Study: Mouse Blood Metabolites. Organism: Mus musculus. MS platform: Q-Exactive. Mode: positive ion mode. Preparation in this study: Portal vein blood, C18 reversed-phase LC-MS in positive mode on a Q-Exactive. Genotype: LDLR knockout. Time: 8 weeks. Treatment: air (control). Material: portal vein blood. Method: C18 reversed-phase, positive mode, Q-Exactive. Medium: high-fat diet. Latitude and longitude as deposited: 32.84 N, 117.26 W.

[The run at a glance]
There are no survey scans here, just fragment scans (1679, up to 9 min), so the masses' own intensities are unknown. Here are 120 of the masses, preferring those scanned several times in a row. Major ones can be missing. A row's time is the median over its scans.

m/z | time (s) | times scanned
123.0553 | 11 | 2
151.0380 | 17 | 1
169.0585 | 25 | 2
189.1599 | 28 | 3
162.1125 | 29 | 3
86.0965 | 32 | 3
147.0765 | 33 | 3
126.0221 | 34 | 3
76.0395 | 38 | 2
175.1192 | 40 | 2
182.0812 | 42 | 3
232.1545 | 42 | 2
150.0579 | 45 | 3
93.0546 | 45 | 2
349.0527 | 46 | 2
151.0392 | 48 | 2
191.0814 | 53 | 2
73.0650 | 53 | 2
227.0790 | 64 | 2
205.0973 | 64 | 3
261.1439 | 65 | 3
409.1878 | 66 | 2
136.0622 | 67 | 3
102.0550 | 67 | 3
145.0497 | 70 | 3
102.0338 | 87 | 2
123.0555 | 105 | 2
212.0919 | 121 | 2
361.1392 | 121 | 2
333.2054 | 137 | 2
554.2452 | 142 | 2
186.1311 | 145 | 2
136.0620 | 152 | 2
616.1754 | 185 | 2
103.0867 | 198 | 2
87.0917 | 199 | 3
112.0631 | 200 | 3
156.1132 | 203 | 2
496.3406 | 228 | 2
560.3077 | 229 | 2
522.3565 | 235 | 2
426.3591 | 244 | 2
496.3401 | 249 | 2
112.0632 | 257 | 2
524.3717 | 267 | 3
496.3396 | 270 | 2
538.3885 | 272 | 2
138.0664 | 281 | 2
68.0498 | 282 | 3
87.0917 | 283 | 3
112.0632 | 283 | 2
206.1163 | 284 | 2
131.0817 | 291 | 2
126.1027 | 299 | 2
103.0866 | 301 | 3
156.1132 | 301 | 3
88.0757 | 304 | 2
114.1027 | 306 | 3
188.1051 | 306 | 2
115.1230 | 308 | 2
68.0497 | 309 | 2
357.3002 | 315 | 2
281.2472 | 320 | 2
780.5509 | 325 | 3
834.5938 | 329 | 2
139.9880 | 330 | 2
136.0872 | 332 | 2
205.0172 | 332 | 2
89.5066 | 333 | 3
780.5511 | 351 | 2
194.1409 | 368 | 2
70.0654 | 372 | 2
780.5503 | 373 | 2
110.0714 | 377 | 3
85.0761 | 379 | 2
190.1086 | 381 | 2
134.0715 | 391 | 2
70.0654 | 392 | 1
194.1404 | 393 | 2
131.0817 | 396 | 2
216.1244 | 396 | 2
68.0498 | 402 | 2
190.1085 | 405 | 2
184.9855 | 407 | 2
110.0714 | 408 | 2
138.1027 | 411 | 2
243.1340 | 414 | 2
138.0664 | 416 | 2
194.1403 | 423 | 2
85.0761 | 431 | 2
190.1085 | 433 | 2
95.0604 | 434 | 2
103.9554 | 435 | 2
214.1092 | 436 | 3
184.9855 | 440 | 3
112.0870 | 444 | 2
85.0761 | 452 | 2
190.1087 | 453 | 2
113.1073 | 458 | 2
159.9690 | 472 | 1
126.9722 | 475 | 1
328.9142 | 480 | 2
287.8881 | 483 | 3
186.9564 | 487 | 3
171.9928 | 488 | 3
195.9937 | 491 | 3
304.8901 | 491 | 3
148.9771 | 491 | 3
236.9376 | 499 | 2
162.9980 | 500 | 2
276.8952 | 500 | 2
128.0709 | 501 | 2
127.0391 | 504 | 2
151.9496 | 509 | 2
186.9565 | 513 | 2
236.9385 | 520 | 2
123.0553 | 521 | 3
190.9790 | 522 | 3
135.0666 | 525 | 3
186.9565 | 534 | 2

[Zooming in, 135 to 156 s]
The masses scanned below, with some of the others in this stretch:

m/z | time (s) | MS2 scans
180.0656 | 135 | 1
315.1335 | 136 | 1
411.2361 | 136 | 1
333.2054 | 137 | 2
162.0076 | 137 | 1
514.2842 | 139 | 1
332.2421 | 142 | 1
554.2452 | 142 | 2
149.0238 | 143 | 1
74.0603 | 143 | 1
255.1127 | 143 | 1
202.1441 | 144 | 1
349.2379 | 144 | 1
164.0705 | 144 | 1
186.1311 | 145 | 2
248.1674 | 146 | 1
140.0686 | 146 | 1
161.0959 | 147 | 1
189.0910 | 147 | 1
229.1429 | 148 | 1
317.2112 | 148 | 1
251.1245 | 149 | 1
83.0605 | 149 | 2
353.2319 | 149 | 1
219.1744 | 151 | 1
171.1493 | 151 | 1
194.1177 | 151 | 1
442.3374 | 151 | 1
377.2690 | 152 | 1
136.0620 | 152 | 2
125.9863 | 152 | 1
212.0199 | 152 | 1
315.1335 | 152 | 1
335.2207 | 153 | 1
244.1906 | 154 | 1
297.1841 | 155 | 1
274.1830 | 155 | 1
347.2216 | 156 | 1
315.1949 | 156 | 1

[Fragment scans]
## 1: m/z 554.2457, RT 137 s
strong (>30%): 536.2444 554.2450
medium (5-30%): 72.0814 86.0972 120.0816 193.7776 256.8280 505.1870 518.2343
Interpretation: Fragments with one fitting formula: 120.0816 C8H10N+, 86.0972 C5H12N+, 72.0814 C4H10N+.

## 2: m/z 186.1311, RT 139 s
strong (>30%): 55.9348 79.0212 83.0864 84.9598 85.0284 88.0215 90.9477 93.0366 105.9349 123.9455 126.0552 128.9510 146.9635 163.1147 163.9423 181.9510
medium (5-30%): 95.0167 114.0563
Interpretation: Tentative composition C10H20NS+. Some main peaks are unassigned, so the spectrum may be mixed.

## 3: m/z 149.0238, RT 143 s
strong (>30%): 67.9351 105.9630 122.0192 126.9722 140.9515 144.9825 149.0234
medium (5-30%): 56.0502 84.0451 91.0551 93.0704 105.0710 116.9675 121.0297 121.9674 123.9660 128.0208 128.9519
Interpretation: Reads as inorganic or metal-containing ion.

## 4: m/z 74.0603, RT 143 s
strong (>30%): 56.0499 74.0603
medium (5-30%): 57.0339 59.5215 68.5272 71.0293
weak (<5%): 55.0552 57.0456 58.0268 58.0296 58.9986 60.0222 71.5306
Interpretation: C3H8NO+; most likely C3H7NO as [M+H]+. No structure assigned.
Annotated peaks: 74.0603 precursor; 58.0296 C2H4NO+ (CH4 lost); 57.0339 C3H5O+ (NH3 lost); 56.0499 C3H6N+ (H2O lost)
Ranked candidates for C3H7NO [M+H]+: Aminoacetone, CC(=O)CN 38%; Propanamide, CCC(N)=O 4%; 3-Aminopropanal, NCCC=O 3%; not listed 55%

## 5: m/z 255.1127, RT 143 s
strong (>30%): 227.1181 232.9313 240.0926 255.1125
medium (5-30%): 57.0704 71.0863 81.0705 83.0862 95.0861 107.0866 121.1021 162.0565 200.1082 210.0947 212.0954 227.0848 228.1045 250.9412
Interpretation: Tentative composition C15H15N2O2+. Possibly formed in the source.

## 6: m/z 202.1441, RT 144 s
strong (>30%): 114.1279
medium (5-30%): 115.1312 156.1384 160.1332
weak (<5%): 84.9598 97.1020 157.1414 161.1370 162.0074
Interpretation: Likely N-Acetylaminooctanoic acid, CCCCCCC(NC(C)=O)C(=O)O (C10H19NO3, [M+H]+). Likely class: Carboxylic acids and derivatives.
Annotated peaks: 160.1332 C8H18NO2+ (C2H2O lost); 156.1384 C9H18NO+ (CH2O2 lost); 114.1279 C7H16N+ (C3H4O3 lost)
Ranked candidates for C10H19NO3 [M+H]+: N-Acetylaminooctanoic acid, CCCCCCC(NC(C)=O)C(=O)O 73%; not listed 27%

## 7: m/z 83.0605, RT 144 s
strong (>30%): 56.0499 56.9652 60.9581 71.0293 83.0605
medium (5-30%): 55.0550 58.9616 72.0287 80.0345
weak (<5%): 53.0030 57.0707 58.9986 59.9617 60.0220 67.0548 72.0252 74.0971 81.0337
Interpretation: The ion is C4H7N2+. A better scan would help confirm this.

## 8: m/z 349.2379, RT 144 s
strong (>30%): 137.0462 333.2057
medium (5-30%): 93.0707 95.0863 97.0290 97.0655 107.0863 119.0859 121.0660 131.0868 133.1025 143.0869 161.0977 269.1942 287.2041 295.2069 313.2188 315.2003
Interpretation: Neutral losses: 3 H2O to 295.2069. Fragments with one fitting formula: 119.0859 C9H11+, 107.0863 C8H11+, 97.0655 C6H9O+, 97.0290 C5H5O2+, 95.0863 C7H11+, 93.0707 C7H9+.

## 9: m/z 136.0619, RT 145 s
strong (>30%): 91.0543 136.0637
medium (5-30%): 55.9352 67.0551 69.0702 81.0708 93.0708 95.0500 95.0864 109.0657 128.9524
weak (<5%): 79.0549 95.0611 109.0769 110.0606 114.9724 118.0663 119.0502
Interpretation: Tentative composition C5H6N5+. A better scan would help confirm this.

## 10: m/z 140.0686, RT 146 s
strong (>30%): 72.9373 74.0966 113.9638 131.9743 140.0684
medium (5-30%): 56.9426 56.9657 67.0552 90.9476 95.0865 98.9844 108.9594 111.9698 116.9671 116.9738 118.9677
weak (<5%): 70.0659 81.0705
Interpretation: Unknown.

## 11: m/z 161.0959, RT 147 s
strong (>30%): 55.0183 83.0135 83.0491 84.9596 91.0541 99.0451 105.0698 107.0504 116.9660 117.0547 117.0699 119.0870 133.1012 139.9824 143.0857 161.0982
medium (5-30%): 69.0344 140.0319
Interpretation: Neutral losses: H2O to 143.0857, CO to 133.1012, C6H6 to 83.0491. Fragments with one fitting formula: 143.0857 C11H11+, 133.1012 C10H13+, 117.0699 C9H9+, 105.0698 C8H9+, 91.0541 C7H7+, 69.0344 C4H5O+, 55.0183 C3H3O+.

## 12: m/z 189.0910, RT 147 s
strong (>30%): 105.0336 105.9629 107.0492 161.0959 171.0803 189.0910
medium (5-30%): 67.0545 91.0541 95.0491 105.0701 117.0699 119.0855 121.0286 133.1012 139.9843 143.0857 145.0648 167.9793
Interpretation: The ion is C12H13O2+.
Annotated peaks: 189.0910 precursor; 171.0803 C12H11O+ (H2O lost); 161.0959 C11H13O+ (CO lost); 145.0648 C10H9O+ (C2H4O lost); 143.0857 C11H11+ (CH2O2 lost); 133.1012 C10H13+ (C2O2 lost); 121.0286 C7H5O2+ (C5H8 lost); 119.0855 C9H11+ (C3H2O2 lost); 117.0699 C9H9+ (C3H4O2 lost); 107.0492 C7H7O+ (C5H6O lost); 105.0701 C8H9+ (C4H4O2 lost); 105.0336 C7H5O+ (C5H8O lost); 95.0491 C6H7O+ (C6H6O lost); 91.0541 C7H7+ (C5H6O2 lost); 67.0545 C5H7+ (C7H6O2 lost)

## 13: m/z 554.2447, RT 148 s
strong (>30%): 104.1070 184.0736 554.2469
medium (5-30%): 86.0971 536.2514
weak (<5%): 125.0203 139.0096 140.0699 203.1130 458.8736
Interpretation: Fragments with one fitting formula: 104.1070 C5H14NO+, 86.0971 C5H12N+.

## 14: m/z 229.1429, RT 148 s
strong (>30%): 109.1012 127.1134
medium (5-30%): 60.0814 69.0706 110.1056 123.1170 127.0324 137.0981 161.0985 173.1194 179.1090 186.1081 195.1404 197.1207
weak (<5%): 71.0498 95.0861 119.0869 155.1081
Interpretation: Tentative composition C12H21O4+. A better scan would help confirm this.

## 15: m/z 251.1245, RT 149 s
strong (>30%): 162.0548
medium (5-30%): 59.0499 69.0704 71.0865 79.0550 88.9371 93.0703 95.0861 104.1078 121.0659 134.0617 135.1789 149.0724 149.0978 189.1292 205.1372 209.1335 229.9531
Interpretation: Fragments with one fitting formula: 104.1078 C5H14NO+, 95.0861 C7H11+, 93.0703 C7H9+, 79.0550 C6H7+, 71.0865 C5H11+, 69.0704 C5H9+, 59.0499 C3H7O+.

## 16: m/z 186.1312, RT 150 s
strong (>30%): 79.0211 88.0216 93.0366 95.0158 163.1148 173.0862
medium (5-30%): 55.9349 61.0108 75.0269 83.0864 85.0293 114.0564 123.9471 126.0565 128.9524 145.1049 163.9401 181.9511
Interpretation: Tentative composition C10H20NS+. Some main peaks are unassigned, so the spectrum may be mixed.

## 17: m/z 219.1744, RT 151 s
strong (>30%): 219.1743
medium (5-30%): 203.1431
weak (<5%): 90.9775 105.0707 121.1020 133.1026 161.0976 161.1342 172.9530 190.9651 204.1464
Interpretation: The ion is C15H23O+. A better scan would help confirm this.
Annotated peaks: 219.1743 precursor; 203.1431 C14H19O+ (CH4 lost)
Ranked candidates for C15H22O [M+H]+: 3,5-Di-tert-butylbenzaldehyde, CC(C)(C)c1cc(C=O)cc(C(C)(C)C)c1 17%; not listed 83%

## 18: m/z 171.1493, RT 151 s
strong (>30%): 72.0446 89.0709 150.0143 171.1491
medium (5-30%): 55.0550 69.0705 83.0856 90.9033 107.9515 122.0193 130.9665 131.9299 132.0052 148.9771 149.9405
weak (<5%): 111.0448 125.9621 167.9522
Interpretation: [M+H]+ of C9H18N2O; best candidate, uncertain: 3-Cyclohexyl-1,1-dimethylurea, CN(C)C(=O)NC1CCCCC1.
Annotated peaks: 171.1491 precursor; 89.0709 C3H9N2O+ (C6H10 lost); 83.0856 C6H11+ (C3H8N2O lost); 72.0446 C3H6NO+ (C6H13N lost); 69.0705 C5H9+ (C4H10N2O lost); 55.0550 C4H7+ (C5H12N2O lost)
Ranked candidates for C9H18N2O [M+H]+: 3-Cyclohexyl-1,1-dimethylurea, CN(C)C(=O)NC1CCCCC1 52%; not listed 48%

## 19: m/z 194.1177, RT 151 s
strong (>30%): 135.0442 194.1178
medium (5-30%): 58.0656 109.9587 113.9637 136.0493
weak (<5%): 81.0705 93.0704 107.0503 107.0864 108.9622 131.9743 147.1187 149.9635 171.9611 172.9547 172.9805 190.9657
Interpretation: The ion is C11H16NO2+.
Annotated peaks: 194.1178 precursor; 135.0442 C8H7O2+ (C3H9N lost); 58.0656 C3H8N+ (C8H8O2 lost)
Ranked candidates for C11H16NO2 [M]+: (4-carboxyphenyl)methyl-trimethylazanium, C[N+](C)(C)Cc1ccc(C(=O)O)cc1 22%; (3-carboxyphenyl)methyl-trimethylazanium, C[N+](C)(C)Cc1cccc(C(=O)O)c1 6%; not listed 72%

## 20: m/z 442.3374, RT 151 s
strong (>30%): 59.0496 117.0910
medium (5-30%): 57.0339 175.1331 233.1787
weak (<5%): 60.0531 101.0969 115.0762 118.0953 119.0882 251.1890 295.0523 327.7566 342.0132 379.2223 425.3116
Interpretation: Likely PPG (7), CC(O)COC(C)COC(C)COC(C)COC(C)COC(C)COC(C)CO (C21H44O8, [M+NH4]+). Likely class: Organooxygen compounds.
Annotated peaks: 175.1331 C9H19O3+; 117.0910 C6H13O2+; 59.0496 C3H7O+; 57.0339 C3H5O+
Ranked candidates for C21H44O8 [M+NH4]+: PPG (7), CC(O)COC(C)COC(C)COC(C)COC(C)COC(C)COC(C)CO 86%; CC(O)COCC(C)OCC(C)OCC(C)OCC(C)OCC(C)OCC(C)O 3%; not listed 11%

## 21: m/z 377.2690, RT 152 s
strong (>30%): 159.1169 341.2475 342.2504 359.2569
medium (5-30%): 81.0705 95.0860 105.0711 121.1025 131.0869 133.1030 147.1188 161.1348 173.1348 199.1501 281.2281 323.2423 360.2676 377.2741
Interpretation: Neutral losses: H2O to 359.2569, 2 H2O to 341.2475. Fragments with one fitting formula: 159.1169 C12H15+, 95.0860 C7H11+, 81.0705 C6H9+.

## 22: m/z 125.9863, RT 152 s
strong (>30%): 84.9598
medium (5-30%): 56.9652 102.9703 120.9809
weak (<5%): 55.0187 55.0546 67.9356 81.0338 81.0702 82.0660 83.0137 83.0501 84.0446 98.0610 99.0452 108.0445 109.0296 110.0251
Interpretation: Likely calcium adduct ion: CaC3H4NO2+.

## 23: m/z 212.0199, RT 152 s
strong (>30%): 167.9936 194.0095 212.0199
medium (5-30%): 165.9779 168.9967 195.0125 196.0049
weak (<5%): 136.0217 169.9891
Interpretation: Likely 2-(1,3-benzothiazol-2-ylsulfanyl)ethanol, OCCSc1nc2ccccc2s1 (C9H9NOS2, [M+H]+). Likely class: Benzothiazoles.
Annotated peaks: 212.0199 precursor; 194.0095 C9H8NS2+ (H2O lost); 167.9936 C7H6NS2+ (C2H4O lost); 165.9779 C7H4NS2+ (C2H6O lost)
Ranked candidates for C9H9NOS2 [M+H]+: 2-(1,3-benzothiazol-2-ylsulfanyl)ethanol, OCCSc1nc2ccccc2s1 79%; not listed 21%

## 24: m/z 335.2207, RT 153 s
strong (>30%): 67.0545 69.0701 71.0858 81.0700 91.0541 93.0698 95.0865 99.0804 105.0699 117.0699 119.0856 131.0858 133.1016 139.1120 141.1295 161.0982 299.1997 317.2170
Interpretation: Neutral losses: 2 H2O to 299.1997. Fragments with one fitting formula: 133.1016 C10H13+, 131.0858 C10H11+, 119.0856 C9H11+, 117.0699 C9H9+, 105.0699 C8H9+, 95.0865 C7H11+, 93.0698 C7H9+, 91.0541 C7H7+, 81.0700 C6H9+, 71.0858 C5H11+, 69.0701 C5H9+, 67.0545 C5H7+.

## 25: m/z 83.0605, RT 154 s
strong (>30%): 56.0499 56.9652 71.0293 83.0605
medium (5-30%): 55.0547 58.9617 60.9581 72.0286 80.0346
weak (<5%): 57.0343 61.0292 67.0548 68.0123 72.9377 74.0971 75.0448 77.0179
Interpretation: [M+H]+ of C4H6N2; best candidate, uncertain: Fomepizole, Cc1cn[nH]c1. Likely class: Azoles.
Annotated peaks: 83.0605 precursor; 56.0499 C3H6N+ (HCN lost)
Ranked candidates for C4H6N2 [M+H]+: Fomepizole, Cc1cn[nH]c1 51%; 4-methylimidazole, Cc1cnc[nH]1 7%; not listed 42%

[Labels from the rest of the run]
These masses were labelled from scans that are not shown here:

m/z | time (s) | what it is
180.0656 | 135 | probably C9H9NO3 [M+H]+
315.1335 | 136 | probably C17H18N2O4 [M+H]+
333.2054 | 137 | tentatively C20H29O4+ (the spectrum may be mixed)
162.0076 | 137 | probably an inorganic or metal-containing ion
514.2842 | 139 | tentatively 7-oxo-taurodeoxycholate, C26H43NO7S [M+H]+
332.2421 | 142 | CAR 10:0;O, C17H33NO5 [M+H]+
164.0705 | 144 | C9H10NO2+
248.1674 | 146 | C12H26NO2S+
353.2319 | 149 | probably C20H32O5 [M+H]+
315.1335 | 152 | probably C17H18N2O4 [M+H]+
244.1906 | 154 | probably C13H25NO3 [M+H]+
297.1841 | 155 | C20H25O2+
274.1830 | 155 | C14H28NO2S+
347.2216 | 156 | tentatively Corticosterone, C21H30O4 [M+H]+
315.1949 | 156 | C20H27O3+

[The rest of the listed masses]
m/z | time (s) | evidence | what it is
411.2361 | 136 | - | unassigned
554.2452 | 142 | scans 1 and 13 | unassigned
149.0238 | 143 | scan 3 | probably an inorganic or metal-containing ion
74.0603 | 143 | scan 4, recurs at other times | probably C3H7NO [M+H]+ (perhaps background, or a peak's tail)
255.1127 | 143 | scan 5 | tentatively C15H15N2O2+
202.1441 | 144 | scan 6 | likely N-Acetylaminooctanoic acid, C10H19NO3 [M+H]+
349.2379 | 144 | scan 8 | unassigned
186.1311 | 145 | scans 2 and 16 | tentatively C10H20NS+ (the spectrum may be mixed)
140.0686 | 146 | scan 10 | unassigned
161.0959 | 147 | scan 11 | unassigned
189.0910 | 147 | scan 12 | C12H13O2+
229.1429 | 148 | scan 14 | tentatively C12H21O4+
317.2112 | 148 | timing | probably [M+H-2H2O]+ of the molecule that gives 353.2319 (C20H32O5)
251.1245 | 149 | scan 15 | unassigned
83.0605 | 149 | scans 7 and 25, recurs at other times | tentatively Fomepizole, C4H6N2 [M+H]+ (perhaps background, or a peak's tail)
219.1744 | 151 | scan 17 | probably C15H23O+
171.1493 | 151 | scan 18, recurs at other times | tentatively 3-Cyclohexyl-1,1-dimethylurea, C9H18N2O [M+H]+ (perhaps background, or a peak's tail)
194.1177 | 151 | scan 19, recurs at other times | C11H16NO2+ (perhaps background, or a peak's tail)
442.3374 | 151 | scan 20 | likely PPG (7), C21H44O8 [M+NH4]+, usually a lab contaminant
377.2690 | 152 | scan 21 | unassigned
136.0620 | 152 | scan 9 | tentatively C5H6N5+
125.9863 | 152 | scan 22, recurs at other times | probably a calcium adduct ion (perhaps background, or a peak's tail)
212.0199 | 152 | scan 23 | likely 2-(1,3-benzothiazol-2-ylsulfanyl)ethanol, C9H9NOS2 [M+H]+, usually a lab contaminant
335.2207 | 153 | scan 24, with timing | probably [M+H-H2O]+ of the molecule that gives 353.2319 (C20H32O5)

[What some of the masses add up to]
- At 149 s, 3 masses probably come from one molecule, C20H32O5: 353.2319 [M+H]+, 335.2207 [M+H-H2O]+ and 317.2112 [M+H-2H2O]+.